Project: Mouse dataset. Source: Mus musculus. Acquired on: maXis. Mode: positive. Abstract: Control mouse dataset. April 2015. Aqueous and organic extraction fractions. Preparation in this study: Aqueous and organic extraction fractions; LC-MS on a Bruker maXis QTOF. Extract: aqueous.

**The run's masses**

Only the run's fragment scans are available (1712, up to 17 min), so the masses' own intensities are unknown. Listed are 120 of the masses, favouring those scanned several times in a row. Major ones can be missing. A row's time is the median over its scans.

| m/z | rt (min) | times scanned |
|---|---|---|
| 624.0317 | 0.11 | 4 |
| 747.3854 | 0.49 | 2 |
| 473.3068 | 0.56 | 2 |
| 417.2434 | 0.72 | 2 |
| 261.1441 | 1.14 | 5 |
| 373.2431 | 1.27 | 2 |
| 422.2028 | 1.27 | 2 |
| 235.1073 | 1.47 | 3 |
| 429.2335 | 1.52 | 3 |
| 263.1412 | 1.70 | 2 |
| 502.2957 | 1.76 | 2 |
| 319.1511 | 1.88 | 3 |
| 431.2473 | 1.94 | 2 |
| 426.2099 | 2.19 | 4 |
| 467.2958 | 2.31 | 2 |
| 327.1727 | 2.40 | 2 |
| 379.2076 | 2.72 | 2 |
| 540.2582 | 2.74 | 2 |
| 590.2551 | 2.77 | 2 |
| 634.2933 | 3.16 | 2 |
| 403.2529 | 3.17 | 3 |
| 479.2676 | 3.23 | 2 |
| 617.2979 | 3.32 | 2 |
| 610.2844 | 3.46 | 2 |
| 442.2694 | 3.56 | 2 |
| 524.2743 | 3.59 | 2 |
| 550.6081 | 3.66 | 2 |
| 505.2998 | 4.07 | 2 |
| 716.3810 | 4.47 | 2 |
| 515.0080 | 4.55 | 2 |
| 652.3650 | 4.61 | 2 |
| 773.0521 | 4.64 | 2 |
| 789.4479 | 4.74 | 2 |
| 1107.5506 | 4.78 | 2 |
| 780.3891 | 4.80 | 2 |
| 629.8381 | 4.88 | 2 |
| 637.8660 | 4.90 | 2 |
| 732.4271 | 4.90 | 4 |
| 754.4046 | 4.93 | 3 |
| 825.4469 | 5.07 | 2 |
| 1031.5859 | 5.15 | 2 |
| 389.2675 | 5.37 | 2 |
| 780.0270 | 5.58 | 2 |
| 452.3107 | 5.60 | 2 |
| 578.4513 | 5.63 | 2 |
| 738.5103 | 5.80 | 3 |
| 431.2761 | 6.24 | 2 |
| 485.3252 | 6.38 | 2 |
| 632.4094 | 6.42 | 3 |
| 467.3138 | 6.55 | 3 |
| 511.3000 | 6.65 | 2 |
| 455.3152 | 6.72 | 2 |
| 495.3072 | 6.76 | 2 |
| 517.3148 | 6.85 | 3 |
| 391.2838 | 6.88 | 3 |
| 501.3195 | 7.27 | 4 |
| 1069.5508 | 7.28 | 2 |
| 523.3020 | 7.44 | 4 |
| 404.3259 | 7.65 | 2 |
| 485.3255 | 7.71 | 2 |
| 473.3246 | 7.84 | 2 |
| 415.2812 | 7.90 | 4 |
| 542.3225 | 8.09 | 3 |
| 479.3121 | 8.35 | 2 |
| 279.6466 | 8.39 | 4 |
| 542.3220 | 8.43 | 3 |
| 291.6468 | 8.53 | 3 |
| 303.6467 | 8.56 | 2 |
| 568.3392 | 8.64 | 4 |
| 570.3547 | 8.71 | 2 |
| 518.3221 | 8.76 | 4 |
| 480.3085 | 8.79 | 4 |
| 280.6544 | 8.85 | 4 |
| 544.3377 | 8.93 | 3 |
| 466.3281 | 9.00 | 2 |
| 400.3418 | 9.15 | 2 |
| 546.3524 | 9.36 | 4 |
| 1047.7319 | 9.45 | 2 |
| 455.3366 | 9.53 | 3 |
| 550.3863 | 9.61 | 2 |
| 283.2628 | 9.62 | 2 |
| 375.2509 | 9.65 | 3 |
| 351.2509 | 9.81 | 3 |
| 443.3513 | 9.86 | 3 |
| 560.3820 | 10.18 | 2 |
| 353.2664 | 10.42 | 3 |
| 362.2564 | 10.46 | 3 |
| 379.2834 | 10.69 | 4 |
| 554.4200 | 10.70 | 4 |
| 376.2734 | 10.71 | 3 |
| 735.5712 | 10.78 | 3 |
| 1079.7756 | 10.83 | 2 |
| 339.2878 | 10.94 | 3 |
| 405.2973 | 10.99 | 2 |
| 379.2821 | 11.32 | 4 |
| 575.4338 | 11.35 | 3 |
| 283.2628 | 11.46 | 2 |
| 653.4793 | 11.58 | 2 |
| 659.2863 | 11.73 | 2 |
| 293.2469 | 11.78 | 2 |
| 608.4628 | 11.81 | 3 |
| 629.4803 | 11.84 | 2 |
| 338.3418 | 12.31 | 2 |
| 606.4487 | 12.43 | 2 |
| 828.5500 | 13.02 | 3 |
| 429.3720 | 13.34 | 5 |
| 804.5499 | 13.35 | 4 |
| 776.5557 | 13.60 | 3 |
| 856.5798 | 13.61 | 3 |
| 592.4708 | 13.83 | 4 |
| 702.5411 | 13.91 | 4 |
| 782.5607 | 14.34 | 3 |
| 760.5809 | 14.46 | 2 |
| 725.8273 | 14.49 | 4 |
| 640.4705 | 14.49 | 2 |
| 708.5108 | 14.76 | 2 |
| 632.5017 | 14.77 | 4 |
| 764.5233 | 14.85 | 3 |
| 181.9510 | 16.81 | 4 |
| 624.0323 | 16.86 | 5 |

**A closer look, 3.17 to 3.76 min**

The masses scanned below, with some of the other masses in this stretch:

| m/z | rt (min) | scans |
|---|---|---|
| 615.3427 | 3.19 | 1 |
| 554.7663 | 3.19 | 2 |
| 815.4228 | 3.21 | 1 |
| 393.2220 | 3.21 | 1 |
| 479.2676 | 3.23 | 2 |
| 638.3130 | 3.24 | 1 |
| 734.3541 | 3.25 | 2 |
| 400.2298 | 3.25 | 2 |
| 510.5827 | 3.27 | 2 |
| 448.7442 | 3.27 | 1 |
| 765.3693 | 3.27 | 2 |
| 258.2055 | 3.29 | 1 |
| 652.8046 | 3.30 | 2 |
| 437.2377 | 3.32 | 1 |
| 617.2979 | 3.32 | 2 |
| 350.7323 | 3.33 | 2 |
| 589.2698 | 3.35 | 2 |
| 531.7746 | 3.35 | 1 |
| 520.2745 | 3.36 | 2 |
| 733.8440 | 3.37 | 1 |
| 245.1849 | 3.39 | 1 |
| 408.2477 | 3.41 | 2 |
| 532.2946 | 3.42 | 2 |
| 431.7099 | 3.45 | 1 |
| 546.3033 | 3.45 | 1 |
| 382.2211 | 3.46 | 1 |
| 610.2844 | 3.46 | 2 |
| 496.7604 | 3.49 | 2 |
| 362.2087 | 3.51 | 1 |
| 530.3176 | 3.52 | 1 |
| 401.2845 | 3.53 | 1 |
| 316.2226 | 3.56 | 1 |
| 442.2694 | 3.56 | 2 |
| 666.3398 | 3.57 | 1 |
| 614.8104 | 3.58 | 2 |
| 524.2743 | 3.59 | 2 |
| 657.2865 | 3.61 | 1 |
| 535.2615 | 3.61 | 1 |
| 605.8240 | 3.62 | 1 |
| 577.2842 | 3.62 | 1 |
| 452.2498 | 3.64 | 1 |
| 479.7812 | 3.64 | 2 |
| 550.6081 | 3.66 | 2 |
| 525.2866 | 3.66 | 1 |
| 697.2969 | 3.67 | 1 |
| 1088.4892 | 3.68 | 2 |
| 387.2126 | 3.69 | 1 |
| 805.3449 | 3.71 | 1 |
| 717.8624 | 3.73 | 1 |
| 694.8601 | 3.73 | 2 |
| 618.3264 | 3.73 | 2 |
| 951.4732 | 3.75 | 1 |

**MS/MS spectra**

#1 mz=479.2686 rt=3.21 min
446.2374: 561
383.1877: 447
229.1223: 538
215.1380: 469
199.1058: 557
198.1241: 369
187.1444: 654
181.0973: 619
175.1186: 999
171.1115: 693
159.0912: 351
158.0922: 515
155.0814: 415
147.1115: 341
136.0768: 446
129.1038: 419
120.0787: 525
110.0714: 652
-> Low-mass fragments fit 159.0912 C10H11N2+, 147.1115 C6H15N2O2+. No confident formula. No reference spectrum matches.

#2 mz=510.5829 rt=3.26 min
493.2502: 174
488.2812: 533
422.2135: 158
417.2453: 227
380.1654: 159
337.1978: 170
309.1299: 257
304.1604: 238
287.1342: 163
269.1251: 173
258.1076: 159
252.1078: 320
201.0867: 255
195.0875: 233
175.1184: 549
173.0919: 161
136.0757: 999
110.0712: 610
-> No confident formula. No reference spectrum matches.

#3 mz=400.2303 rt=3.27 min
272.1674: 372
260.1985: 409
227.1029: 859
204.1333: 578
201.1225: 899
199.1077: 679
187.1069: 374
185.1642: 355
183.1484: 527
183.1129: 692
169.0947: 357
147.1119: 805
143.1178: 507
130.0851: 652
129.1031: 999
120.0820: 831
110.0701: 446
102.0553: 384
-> Low-mass fragments fit 147.1119 C6H15N2O2+, 129.1031 C6H13N2O+, 102.0553 C4H8NO2+. No confident formula. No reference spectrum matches.

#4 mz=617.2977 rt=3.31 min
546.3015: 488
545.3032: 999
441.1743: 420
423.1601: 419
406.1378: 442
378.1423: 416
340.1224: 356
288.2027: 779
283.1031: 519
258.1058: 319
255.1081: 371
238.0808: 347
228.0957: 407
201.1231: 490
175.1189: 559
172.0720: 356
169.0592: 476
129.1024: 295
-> No confident formula. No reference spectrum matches.

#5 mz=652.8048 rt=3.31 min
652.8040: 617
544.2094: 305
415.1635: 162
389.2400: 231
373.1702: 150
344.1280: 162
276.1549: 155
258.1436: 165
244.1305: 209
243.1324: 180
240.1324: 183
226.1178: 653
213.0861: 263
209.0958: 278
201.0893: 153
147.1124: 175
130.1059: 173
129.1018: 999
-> Low-mass fragments fit 147.1124 C6H15N2O2+. No confident formula. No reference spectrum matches.

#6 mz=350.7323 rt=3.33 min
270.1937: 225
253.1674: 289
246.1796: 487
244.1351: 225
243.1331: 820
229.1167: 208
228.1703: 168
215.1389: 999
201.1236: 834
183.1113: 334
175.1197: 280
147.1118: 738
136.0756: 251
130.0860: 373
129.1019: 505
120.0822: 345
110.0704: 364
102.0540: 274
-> Low-mass fragments fit 147.1118 C6H15N2O2+, 102.0540 C4H8NO2+. No confident formula. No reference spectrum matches.

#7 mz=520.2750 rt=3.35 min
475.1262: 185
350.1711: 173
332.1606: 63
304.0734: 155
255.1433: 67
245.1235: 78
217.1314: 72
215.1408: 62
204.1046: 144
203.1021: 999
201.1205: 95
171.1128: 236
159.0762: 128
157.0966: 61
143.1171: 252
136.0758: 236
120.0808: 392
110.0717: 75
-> Likely formula C25H37N5O7 ([M+H]+, ion C25H38N5O7+). Estimated probability 0.91. Class: Polypeptides.
Peaks:
  350.1711 C17H24N3O5+
  332.1606 C17H22N3O4+
  245.1235 C9H17N4O4+
  203.1021 C8H15N2O4+
  171.1128 C8H15N2O2+
  159.0762 C6H11N2O3+
  157.0966 C7H13N2O2+
  143.1171 C7H15N2O+
  136.0758 C8H10NO+
  120.0808 C8H10N+
  110.0717 C5H8N3+

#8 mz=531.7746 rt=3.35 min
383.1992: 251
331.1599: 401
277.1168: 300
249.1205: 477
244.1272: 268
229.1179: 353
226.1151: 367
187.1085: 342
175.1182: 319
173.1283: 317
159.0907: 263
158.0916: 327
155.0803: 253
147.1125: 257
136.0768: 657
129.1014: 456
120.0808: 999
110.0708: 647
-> Low-mass fragments fit 120.0808 C8H10N+. No confident formula. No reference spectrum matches.

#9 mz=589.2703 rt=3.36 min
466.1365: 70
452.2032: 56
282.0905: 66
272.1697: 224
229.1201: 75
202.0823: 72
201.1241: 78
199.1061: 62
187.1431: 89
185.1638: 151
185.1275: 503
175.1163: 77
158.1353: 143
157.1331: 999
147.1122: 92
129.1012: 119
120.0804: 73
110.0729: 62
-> Low-mass fragments fit 147.1122 C6H15N2O2+, 120.0804 C8H10N+. No confident formula. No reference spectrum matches.

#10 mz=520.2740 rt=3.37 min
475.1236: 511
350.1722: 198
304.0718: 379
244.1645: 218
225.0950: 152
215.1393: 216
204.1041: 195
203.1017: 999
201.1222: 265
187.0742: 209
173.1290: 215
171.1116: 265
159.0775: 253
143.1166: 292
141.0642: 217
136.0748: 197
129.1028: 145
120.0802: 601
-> Likely formula C25H37N5O7 ([M+H]+, ion C25H38N5O7+). Estimated probability 0.92. Class: Polypeptides. A better scan would help confirm this.
Peaks:
  244.1645 C11H22N3O3+
  215.1393 C10H19N2O3+
  203.1017 C8H15N2O4+
  201.1222 C9H17N2O3+
  187.0742 C12H11O2+
  173.1290 C8H17N2O2+
  159.0775 C6H11N2O3+
  136.0748 C8H10NO+
  129.1028 C6H13N2O+
  120.0802 C8H10N+

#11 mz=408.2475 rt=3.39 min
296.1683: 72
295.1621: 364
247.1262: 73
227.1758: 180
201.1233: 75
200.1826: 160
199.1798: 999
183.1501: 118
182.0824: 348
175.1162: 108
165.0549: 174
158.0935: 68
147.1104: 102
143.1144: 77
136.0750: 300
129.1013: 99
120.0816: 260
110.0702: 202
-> Tentatively Ile-Leu-Tyr, CCC(C)C(N)C(=O)NC(CC(C)C)C(=O)NC(Cc1ccc(O)cc1)C(=O)O or a related isomer (C21H33N3O5, [M+H]+). Estimated probability 0.51.
Ranked candidates for C21H33N3O5 [M+H]+:
  Ile-Leu-Tyr, CCC(C)C(N)C(=O)NC(CC(C)C)C(=O)NC(Cc1ccc(O)cc1)C(=O)O, p=0.21
  Leu-Leu-Tyr, CC(C)CC(N)C(=O)NC(CC(C)C)C(=O)NC(Cc1ccc(O)cc1)C(=O)O, p=0.14
  Ile-Ile-Tyr, CCC(C)C(N)C(=O)NC(C(=O)NC(Cc1ccc(O)cc1)C(=O)O)C(C)CC, p=0.06
  Leu-Ile-Tyr, CCC(C)C(NC(=O)C(N)CC(C)C)C(=O)NC(Cc1ccc(O)cc1)C(=O)O, p=0.05
  not listed, p=0.54
Peaks:
  227.1758 C12H23N2O2+
  201.1233 C9H17N2O3+
  199.1798 C11H23N2O+
  183.1501 C10H19N2O+
  182.0824 C12H10N2+•
  165.0549 C9H9O3+
  136.0750 C8H10NO+
  129.1013 C6H13N2O+
  120.0816 C8H10N+
  110.0702 C5H8N3+

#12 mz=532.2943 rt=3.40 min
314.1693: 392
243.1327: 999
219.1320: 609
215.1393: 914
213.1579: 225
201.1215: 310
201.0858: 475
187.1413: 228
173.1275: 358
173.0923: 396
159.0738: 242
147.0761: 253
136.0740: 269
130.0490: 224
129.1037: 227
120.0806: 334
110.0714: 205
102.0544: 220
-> Likely formula C23H41N5O9 ([M+H]+, ion C23H42N5O9+). Estimated probability 0.95. Class: Carboxylic acids and derivatives.
Ranked candidates for C23H41N5O9 [M+H]+:
  CCC(C)C(N)C(=O)NC(CCC(=O)O)C(=O)NC(C)C(=O)NC(CO)C(=O)NC(CC(C)C)C(=O)O (in silico), p=0.08
  CCC(C)C(N)C(=O)NC(CCC(=O)O)C(=O)NC(C)C(=O)NC(CO)C(=O)NC(C(=O)O)C(C)CC (in silico), p=0.04
  not listed, p=0.88
Peaks:
  314.1693 C14H24N3O5+
  243.1327 C11H19N2O4+
  215.1393 C10H19N2O3+
  201.0858 C8H13N2O4+
  173.1275 C8H17N2O2+
  173.0923 C7H13N2O3+
  147.0761 C5H11N2O3+
  130.0490 C5H8NO3+
  120.0806 C8H10N+
  110.0714 C5H8N3+
  102.0544 C4H8NO2+

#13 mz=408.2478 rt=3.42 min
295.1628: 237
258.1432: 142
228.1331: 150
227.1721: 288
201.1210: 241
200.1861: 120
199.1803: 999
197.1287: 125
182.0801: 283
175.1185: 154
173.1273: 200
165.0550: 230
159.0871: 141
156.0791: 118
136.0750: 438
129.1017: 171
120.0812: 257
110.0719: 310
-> Tentatively Ile-Leu-Tyr, CCC(C)C(N)C(=O)NC(CC(C)C)C(=O)NC(Cc1ccc(O)cc1)C(=O)O or a related isomer (C21H33N3O5, [M+H]+). A better scan would help confirm this. Estimated probability 0.51.
Ranked candidates for C21H33N3O5 [M+H]+:
  Ile-Leu-Tyr, CCC(C)C(N)C(=O)NC(CC(C)C)C(=O)NC(Cc1ccc(O)cc1)C(=O)O, p=0.17
  Leu-Leu-Tyr, CC(C)CC(N)C(=O)NC(CC(C)C)C(=O)NC(Cc1ccc(O)cc1)C(=O)O, p=0.12
  Ile-Ile-Tyr, CCC(C)C(N)C(=O)NC(C(=O)NC(Cc1ccc(O)cc1)C(=O)O)C(C)CC, p=0.05
  Leu-Ile-Tyr, CCC(C)C(NC(=O)C(N)CC(C)C)C(=O)NC(Cc1ccc(O)cc1)C(=O)O, p=0.04
  not listed, p=0.62
Peaks:
  295.1628 C15H23N2O4+
  258.1432 C11H20N3O4+
  228.1331 C10H18N3O3+
  199.1803 C11H23N2O+
  197.1287 C10H17N2O2+
  182.0801 C9H12NO3+
  173.1273 C8H17N2O2+
  165.0550 C9H9O3+
  136.0750 C8H10NO+
  129.1017 C6H13N2O+
  120.0812 C8H10N+
  110.0719 C5H8N3+

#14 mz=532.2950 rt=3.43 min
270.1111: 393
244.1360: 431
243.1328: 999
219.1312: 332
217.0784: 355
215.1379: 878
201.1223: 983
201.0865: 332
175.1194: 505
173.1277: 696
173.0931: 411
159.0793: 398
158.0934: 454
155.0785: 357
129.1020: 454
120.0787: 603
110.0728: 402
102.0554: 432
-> Likely formula C23H41N5O9 ([M+H]+, ion C23H42N5O9+). Estimated probability 0.92. Class: Carboxylic acids and derivatives. A better scan would help confirm this.
Ranked candidates for C23H41N5O9 [M+H]+:
  CCC(C)C(N)C(=O)NC(CCC(=O)O)C(=O)NC(C)C(=O)NC(CO)C(=O)NC(CC(C)C)C(=O)O (in silico), p=0.07
  CCC(C)C(N)C(=O)NC(CCC(=O)O)C(=O)NC(C)C(=O)NC(CO)C(=O)NC(C(=O)O)C(C)CC (in silico), p=0.04
  not listed, p=0.89
Peaks:
  270.1111 C16H16NO3+
  243.1328 C11H19N2O4+
  215.1379 C10H19N2O3+
  201.1223 C9H17N2O3+
  201.0865 C8H13N2O4+
  175.1194 C6H15N4O2+
  173.1277 C8H17N2O2+
  173.0931 C7H13N2O3+
  129.1020 C6H13N2O+
  102.0554 C4H8NO2+

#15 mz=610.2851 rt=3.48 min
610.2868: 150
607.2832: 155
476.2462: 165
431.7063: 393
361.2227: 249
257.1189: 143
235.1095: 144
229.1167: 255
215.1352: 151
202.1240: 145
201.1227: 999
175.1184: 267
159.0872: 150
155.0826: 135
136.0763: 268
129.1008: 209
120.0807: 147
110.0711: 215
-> Low-mass fragments fit 136.0763 C8H10NO+, 120.0807 C8H10N+. No confident formula. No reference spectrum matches.

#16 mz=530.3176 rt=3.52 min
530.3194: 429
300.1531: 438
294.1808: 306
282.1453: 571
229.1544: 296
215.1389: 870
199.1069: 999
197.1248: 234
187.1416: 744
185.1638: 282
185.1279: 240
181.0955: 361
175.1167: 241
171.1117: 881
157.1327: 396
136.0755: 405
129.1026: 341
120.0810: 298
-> Low-mass fragments fit 129.1026 C6H13N2O+, 120.0810 C8H10N+. No confident formula. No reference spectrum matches.

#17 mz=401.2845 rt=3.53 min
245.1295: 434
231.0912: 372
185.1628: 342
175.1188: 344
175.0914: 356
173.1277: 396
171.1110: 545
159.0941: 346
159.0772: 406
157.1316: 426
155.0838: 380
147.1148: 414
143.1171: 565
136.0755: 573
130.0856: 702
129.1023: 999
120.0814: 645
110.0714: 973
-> Low-mass fragments fit 120.0814 C8H10N+. No confident formula. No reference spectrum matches.

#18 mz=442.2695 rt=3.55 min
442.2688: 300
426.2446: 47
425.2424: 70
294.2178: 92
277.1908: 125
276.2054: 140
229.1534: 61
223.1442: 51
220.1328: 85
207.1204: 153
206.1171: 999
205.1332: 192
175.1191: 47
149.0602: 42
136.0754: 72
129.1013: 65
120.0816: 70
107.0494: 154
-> Likely formula C25H35N3O4 ([M+H]+, ion C25H36N3O4+). Estimated probability 0.82. Class: Phenols.
Ranked candidates for C25H35N3O4 [M+H]+:
  O=C(CCc1ccc(O)cc1)NCCCCNCCCNC(=O)CCc1ccc(O)cc1 (in silico), p=0.09
  NCCCCN(CCCNC(=O)CCc1ccc(O)cc1)C(=O)CCc1ccc(O)cc1 (in silico), p=0.08
  not listed, p=0.83
Peaks:
  442.2688 C25H36N3O4+ (precursor)
  425.2424 C25H33N2O4+ loss of NH3
  294.2178 C16H28N3O2+
  277.1908 C16H25N2O2+
  276.2054 C16H26N3O+
  229.1534 C11H21N2O3+
  223.1442 C12H19N2O2+
  220.1328 C13H18NO2+
  206.1171 C12H16NO2+
  205.1332 C12H17N2O+
  149.0602 C9H9O2+
  136.0754 C8H10NO+
  129.1013 C6H13N2O+
  120.0816 C8H10N+
  107.0494 C7H7O+

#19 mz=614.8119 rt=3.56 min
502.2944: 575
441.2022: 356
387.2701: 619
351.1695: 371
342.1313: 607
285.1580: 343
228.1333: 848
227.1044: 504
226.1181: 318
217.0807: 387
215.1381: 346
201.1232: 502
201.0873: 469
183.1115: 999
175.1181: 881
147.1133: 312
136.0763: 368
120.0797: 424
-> Low-mass fragments fit 136.0763 C8H10NO+. No confident formula. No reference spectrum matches.

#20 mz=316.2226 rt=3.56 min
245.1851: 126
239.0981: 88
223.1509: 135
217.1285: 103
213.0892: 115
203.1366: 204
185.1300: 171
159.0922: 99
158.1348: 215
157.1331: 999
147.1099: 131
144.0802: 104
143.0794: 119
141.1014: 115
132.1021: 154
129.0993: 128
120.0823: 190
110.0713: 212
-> Tentative composition C15H30N3O4+. Estimated probability 0.52.
Ranked candidates for C15H29N3O4 [M+H]+:
  Ala-Leu-Leu, CC(C)CC(NC(=O)C(CC(C)C)NC(=O)C(C)N)C(=O)O, p=0.11
  Leu-Ala-Leu, CC(C)CC(N)C(=O)NC(C)C(=O)NC(CC(C)C)C(=O)O, p=0.07
  Ala-Ile-Ile, CCC(C)C(NC(=O)C(NC(=O)C(C)N)C(C)CC)C(=O)O, p=0.07
  Ala-Leu-Ile, CCC(C)C(NC(=O)C(CC(C)C)NC(=O)C(C)N)C(=O)O, p=0.06
  Ala-Ile-Leu, CCC(C)C(NC(=O)C(C)N)C(=O)NC(CC(C)C)C(=O)O, p=0.04
  not listed, p=0.65
Peaks:
  245.1851 C12H25N2O3+ loss of C3H5NO
  159.0922 C10H11N2+
  157.1331 C8H17N2O+
  144.0802 C10H10N+
  141.1014 C7H13N2O+
  132.1021 C6H14NO2+
  110.0713 C5H8N3+

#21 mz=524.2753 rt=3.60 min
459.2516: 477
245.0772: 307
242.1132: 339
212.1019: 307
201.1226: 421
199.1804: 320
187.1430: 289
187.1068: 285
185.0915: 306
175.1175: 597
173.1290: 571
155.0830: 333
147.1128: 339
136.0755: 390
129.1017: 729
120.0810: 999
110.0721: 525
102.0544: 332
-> Low-mass fragments fit 120.0810 C8H10N+, 102.0544 C4H8NO2+. No confident formula. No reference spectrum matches.

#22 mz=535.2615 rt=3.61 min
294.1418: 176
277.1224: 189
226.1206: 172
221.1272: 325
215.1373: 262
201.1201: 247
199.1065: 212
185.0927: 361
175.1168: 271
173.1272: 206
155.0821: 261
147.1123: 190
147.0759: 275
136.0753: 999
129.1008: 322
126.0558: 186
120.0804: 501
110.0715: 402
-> Low-mass fragments fit 147.1123 C6H15N2O2+, 147.0759 C5H11N2O3+, 126.0558 C6H8NO2+, 120.0804 C8H10N+. No confident formula. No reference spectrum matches.

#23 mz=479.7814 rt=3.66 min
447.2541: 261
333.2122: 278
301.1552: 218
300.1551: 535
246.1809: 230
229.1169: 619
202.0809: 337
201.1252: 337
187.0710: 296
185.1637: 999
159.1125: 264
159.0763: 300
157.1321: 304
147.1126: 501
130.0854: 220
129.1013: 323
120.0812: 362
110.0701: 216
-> Low-mass fragments fit 120.0812 C8H10N+. No confident formula. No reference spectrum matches.

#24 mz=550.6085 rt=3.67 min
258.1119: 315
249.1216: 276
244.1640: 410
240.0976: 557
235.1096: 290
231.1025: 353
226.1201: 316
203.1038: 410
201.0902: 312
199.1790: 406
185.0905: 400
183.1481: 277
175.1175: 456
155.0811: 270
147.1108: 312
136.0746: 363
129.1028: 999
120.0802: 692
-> Low-mass fragments fit 129.1028 C6H13N2O+, 120.0802 C8H10N+. No confident formula. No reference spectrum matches.

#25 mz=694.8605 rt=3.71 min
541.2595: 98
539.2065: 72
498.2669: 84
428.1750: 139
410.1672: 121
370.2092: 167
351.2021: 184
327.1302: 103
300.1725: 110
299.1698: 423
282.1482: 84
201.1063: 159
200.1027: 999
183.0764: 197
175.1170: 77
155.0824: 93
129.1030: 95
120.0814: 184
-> Low-mass fragments fit 129.1030 C6H13N2O+, 120.0814 C8H10N+. No confident formula. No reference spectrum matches.

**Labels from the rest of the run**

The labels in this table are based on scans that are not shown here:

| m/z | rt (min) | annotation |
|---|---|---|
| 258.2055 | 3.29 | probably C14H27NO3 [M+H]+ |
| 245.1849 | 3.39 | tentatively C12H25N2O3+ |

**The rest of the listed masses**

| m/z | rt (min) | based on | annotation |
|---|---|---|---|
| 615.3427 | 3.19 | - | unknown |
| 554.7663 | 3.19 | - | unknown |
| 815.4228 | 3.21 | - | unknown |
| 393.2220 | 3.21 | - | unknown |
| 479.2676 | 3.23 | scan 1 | unknown |
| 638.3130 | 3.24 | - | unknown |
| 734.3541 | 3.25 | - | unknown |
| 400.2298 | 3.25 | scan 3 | unknown |
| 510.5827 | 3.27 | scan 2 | unknown |
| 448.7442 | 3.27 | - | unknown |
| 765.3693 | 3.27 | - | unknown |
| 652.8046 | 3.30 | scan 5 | unknown |
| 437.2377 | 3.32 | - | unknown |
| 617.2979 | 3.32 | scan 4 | unknown |
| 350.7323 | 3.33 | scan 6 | unknown |
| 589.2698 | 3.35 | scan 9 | unknown |
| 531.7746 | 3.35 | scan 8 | unknown |
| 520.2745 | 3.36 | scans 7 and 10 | probably C25H37N5O7 [M+H]+ |
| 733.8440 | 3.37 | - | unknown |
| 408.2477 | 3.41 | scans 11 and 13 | tentatively Ile-Leu-Tyr or an isomer, C21H33N3O5 [M+H]+ |
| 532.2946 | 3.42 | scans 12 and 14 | probably C23H41N5O9 [M+H]+ |
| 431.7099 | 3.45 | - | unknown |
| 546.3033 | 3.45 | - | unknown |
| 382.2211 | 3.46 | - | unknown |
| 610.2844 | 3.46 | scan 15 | unknown |
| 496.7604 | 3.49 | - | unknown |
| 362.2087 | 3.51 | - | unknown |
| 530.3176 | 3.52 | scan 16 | unknown |
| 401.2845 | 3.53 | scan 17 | unknown |
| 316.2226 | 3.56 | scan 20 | tentatively C15H30N3O4+ |
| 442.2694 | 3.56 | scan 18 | probably C25H35N3O4 [M+H]+ |
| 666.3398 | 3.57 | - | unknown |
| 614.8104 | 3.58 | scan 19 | unknown |
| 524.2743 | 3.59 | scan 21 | unknown |
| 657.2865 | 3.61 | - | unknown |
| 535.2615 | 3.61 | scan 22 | unknown |
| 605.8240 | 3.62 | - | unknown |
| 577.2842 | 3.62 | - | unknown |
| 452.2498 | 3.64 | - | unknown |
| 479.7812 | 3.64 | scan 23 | unknown |
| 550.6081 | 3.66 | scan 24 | unknown |
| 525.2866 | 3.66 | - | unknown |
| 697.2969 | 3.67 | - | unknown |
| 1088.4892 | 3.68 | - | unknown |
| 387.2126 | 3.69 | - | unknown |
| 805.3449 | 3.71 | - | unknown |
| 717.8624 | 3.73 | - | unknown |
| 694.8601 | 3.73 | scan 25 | unknown |
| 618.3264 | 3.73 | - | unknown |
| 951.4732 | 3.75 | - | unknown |